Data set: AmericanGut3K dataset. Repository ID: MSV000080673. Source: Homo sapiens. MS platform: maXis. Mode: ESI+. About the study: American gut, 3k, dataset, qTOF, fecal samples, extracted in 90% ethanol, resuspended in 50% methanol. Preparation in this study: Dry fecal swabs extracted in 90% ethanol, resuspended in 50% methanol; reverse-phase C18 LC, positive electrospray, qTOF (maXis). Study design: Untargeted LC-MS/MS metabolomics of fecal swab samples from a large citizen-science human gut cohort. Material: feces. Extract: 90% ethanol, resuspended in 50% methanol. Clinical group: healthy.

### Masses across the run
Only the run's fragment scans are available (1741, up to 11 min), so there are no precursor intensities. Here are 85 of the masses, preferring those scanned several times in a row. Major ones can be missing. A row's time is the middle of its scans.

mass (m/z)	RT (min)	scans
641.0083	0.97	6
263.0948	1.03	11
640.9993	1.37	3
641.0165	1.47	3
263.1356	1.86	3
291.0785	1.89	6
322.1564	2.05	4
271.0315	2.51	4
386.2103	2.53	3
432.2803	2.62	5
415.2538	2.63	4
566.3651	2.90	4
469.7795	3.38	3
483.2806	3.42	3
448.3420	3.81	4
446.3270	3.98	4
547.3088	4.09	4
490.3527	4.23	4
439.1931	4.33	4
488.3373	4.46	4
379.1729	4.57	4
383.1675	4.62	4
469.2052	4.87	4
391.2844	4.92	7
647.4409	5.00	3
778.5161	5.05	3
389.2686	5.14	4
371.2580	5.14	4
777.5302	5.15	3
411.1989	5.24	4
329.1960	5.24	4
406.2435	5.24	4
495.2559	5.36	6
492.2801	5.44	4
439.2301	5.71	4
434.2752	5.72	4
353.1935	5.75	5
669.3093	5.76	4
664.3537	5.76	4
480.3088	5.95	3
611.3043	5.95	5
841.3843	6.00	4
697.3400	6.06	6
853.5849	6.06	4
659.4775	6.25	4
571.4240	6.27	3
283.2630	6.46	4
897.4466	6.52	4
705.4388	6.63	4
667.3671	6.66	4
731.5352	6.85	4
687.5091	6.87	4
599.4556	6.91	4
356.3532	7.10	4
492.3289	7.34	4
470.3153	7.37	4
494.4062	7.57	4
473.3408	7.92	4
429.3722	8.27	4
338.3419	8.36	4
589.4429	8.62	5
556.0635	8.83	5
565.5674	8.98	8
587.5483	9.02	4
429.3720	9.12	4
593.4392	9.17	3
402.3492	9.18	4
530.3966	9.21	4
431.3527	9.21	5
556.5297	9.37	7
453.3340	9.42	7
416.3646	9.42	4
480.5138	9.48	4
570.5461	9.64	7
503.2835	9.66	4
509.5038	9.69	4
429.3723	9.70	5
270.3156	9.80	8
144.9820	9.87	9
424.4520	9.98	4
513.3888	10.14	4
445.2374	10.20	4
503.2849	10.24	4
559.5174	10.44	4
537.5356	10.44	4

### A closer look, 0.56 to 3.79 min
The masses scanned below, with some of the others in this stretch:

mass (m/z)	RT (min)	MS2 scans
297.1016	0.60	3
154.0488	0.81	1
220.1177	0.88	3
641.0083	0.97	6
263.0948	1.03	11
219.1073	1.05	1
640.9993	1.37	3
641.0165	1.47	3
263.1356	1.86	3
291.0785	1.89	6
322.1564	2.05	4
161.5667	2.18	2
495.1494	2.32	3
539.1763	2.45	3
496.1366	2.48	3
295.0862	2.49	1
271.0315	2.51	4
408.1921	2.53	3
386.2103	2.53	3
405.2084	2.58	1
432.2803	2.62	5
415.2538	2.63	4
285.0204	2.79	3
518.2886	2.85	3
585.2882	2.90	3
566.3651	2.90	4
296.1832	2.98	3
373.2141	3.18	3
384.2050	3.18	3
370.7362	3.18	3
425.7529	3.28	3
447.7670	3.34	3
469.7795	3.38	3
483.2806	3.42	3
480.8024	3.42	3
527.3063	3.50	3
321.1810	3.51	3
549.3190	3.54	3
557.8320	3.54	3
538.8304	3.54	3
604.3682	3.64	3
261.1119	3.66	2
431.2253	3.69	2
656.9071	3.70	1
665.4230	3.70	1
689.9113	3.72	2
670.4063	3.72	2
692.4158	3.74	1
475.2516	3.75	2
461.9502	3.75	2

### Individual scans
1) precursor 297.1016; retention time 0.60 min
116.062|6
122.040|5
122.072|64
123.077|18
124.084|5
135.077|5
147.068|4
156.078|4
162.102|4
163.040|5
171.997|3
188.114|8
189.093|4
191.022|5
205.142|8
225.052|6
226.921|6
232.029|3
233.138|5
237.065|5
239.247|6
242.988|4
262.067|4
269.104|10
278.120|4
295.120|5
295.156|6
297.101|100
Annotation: Best ion formula, uncertain: C12H17N4O3S+. A better scan would help confirm this. (p = 0.76).
Assigned peaks:
m/z 122.072 C8H10O+•
m/z 135.077 C4H11N2O3+
m/z 162.102 C9H12N3+
m/z 191.022 C4H7N4O3S+
m/z 297.101 C12H17N4O3S+ precursor

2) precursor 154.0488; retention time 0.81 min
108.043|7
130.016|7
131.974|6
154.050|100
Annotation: Ion formula C7H8NO3+; adduct and structure open. A better scan would help confirm this.

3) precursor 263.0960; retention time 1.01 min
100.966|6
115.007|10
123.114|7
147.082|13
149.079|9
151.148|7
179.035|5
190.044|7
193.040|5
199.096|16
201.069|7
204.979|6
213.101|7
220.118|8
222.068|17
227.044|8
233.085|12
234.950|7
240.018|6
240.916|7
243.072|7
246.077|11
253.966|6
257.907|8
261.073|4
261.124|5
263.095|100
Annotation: Best ion formula, uncertain: C12H15N4OS+.

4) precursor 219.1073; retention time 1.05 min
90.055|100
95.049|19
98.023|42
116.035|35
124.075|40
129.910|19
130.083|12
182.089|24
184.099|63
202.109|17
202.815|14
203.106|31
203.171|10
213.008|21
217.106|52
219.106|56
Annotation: Small ions: 98.023 C4H4NO2+, 90.055 C3H8NO2+.

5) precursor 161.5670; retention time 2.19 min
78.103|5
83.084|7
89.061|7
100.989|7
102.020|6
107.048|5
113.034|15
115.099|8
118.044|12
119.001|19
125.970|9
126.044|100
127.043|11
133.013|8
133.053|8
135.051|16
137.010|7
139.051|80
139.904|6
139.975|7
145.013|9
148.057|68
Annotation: Not annotated.

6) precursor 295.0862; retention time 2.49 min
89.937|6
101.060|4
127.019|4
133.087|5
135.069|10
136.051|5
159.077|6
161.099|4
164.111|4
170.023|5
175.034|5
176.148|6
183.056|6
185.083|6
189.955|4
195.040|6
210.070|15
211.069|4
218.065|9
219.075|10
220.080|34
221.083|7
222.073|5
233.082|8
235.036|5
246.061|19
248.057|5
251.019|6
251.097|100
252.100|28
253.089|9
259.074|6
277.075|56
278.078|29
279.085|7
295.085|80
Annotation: Ion C12H15N4O3S+, likely [M+H]+ of C12H14N4O3S; structure open. (p = 0.87).
Assigned peaks:
m/z 101.060 C5H9O2+
m/z 136.051 C6H6N3O+
m/z 159.077 C6H11N2O3+
m/z 183.056 C11H7N2O+
m/z 210.070 C9H12N3OS+ (C3H3NO2 lost)
m/z 219.075 C11H11N2O3+ (CH4N2S lost)
m/z 251.097 C11H15N4OS+ (CO2 lost)
m/z 277.075 C12H13N4O2S+ (H2O lost)
m/z 295.085 C12H15N4O3S+ precursor

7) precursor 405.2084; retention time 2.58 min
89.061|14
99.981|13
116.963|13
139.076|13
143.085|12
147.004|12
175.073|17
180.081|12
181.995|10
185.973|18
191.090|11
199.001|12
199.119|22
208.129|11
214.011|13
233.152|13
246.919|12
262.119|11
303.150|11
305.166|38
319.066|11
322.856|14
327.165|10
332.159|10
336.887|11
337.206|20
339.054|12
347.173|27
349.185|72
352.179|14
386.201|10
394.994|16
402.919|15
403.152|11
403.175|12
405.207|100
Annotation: Best ion formula, uncertain: C24H26FN4O+.

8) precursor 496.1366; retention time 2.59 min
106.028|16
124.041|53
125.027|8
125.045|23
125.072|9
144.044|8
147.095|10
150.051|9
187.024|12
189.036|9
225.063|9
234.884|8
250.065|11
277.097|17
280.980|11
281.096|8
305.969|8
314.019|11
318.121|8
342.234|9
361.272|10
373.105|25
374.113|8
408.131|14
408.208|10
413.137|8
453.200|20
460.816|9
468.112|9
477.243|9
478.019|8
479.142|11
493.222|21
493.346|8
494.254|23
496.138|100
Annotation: Best ion formula, uncertain: C24H22N3O9+. A better scan would help confirm this.

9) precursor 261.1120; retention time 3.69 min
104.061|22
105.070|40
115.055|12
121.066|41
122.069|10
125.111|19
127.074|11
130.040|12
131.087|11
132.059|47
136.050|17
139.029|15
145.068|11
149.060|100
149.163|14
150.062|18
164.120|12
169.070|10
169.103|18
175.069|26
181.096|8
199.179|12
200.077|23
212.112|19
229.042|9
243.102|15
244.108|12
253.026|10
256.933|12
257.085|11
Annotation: Neutral losses: H2O to 243.102. Small ions: 130.040 C7H4N3+, 121.066 C8H9O+, 105.070 C8H9+.

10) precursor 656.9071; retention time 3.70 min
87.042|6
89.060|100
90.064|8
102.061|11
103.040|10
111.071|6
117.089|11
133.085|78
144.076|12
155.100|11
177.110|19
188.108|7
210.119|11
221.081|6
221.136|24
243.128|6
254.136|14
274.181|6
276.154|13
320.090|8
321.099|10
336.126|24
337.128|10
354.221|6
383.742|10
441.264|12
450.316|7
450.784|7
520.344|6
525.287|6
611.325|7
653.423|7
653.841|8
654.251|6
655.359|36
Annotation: Small ions: 144.076 C5H10N3O2+, 89.060 C4H9O2+. Commonly read as 89.060 (polyethylene glycol unit), though other structures fit.

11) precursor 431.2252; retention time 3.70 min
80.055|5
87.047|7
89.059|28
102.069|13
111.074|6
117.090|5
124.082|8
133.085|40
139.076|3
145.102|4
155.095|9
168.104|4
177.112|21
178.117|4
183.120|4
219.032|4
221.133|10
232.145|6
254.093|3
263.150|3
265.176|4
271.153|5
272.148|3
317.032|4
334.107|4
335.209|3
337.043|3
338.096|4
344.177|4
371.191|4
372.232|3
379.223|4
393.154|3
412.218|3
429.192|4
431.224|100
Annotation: Best ion formula, uncertain: C19H36NaO9+. This ion alone may not settle the call.

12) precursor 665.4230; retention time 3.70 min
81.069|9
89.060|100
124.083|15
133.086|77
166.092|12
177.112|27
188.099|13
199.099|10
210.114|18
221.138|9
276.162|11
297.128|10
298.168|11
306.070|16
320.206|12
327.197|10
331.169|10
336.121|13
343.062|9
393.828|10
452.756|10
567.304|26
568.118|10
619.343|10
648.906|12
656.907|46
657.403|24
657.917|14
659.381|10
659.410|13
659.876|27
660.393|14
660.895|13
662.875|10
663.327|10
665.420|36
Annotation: Ion C32H66KO11+, likely [M+K]+ of C32H66O11; structure open.

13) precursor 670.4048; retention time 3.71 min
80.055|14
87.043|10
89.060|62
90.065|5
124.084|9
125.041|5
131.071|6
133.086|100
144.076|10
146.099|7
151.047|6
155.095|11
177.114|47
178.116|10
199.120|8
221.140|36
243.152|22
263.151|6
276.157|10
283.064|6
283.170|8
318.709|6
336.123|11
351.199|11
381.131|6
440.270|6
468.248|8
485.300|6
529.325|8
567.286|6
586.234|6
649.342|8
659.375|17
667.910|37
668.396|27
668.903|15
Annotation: Best ion formula, uncertain: C31H60NO14+. A better scan would help confirm this. (p = 0.75).
Assigned peaks:
m/z 87.043 C4H7O2+
m/z 89.060 C4H9O2+
m/z 133.086 C6H13O3+
m/z 177.114 C11H15NO+•
m/z 221.140 C13H19NO2+•
m/z 283.170 C19H23O2+
m/z 336.123 C20H18NO4+
m/z 351.199 C16H31O8+

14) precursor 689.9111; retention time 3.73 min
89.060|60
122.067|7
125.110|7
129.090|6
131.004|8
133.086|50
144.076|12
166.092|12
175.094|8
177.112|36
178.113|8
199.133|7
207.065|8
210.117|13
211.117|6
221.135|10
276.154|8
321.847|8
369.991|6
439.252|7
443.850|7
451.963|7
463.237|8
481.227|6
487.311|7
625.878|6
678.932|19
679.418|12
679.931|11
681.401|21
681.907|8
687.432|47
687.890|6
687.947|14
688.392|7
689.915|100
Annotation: Small ions: 144.076 C5H10N3O2+, 133.086 C6H13O3+, 89.060 C4H9O2+. Commonly read as 133.086 (polyethylene glycol unit), 89.060 (polyethylene glycol unit), though other structures fit.

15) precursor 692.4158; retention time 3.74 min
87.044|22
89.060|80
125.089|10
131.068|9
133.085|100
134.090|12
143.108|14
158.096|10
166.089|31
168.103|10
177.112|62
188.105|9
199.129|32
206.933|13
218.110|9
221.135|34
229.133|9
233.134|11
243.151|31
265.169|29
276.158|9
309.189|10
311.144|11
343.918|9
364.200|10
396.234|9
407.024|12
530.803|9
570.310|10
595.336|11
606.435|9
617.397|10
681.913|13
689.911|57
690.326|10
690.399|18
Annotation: Best ion formula, uncertain: C42H54N5O4+. A better scan would help confirm this. (p = 0.71).
Assigned peaks:
m/z 87.044 C4H7O2+
m/z 158.096 C11H12N+
m/z 168.103 C9H14NO2+
m/z 229.133 C14H17N2O+
m/z 265.169 C18H21N2+
m/z 311.144 C23H19O+
m/z 396.234 C28H30NO+
m/z 570.310 C33H40N5O4+

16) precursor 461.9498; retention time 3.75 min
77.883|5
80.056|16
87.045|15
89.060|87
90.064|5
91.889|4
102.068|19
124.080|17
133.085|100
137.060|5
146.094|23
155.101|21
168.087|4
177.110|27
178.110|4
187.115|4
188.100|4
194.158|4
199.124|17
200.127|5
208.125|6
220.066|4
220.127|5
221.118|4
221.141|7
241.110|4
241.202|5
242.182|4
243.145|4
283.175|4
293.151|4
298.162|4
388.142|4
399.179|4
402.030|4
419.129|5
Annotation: Small ions: 89.060 C4H9O2+, 87.045 C4H7O2+. Commonly read as 89.060 (polyethylene glycol unit), though other structures fit.

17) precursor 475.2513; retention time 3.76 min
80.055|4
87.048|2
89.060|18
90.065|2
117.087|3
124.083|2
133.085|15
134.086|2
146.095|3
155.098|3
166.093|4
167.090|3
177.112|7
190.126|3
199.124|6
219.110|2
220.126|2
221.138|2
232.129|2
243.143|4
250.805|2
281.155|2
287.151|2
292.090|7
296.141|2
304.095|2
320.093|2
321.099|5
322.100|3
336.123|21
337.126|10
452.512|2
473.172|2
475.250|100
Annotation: Best ion formula, uncertain: C21H40NaO10+. This ion alone may not settle the call.

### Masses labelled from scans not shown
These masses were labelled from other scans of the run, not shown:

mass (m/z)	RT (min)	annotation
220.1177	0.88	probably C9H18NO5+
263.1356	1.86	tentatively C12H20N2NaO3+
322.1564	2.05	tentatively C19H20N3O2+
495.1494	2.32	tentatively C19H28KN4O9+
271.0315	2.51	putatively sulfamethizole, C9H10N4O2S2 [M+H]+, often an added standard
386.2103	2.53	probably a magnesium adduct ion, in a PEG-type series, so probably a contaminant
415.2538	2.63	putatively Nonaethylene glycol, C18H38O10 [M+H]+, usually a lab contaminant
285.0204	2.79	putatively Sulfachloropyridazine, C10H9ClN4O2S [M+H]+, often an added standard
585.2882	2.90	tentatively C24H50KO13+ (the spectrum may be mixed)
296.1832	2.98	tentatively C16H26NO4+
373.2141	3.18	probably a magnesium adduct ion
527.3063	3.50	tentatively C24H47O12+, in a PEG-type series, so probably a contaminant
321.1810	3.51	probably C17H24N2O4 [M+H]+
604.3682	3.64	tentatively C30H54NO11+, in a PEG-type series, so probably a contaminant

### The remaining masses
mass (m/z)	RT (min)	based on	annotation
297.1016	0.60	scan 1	tentatively C12H17N4O3S+
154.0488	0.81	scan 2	probably C7H8NO3+
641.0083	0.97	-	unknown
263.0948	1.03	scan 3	tentatively C12H15N4OS+
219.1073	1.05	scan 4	unknown
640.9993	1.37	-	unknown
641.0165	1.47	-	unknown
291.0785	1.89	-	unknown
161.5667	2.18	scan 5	unknown
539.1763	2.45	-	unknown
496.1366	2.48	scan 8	tentatively C24H22N3O9+
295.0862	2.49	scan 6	probably C12H14N4O3S [M+H]+
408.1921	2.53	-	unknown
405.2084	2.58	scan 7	tentatively C24H26FN4O+
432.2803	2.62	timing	probably [M+NH4]+ of the molecule that gives 415.2538 (putatively Nonaethylene glycol), usually a lab contaminant
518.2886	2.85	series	likely a PEG-type polymer or detergent, one of a series with steps of C2H4O
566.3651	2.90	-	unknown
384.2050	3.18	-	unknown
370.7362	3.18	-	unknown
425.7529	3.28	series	likely a PEG-type polymer or detergent, one of a series with steps of C2H4O
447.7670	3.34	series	likely a PEG-type polymer or detergent, one of a series with steps of C2H4O
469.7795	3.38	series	likely a PEG-type polymer or detergent, one of a series with steps of C2H4O
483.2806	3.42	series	likely a PEG-type polymer or detergent, one of a series with steps of C2H4O
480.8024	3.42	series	likely a PEG-type polymer or detergent, one of a series with steps of C2H4O
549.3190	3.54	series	likely a PEG-type polymer or detergent, one of a series with steps of C2H4O
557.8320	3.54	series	likely a PEG-type polymer or detergent, one of a series with steps of C2H4O
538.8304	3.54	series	likely a PEG-type polymer or detergent, one of a series with steps of C2H4O
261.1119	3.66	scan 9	unknown
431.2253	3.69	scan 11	tentatively C19H36NaO9+
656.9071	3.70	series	likely a PEG-type polymer or detergent, one of a series with steps of C2H4O
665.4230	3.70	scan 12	probably C32H66O11 [M+K]+
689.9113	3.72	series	likely a PEG-type polymer or detergent, one of a series with steps of C2H4O
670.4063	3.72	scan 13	tentatively C31H60NO14+, in a PEG-type series, so probably a contaminant
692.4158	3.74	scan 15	tentatively C42H54N5O4+
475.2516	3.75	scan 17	tentatively C21H40NaO10+
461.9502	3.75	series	likely a PEG-type polymer or detergent, one of a series with steps of C2H4O

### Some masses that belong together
- At 2.63 min, 2 masses probably come from one molecule, putatively Nonaethylene glycol (C18H38O10), usually a lab contaminant: 415.2538 [M+H]+ and 432.2803 [M+NH4]+.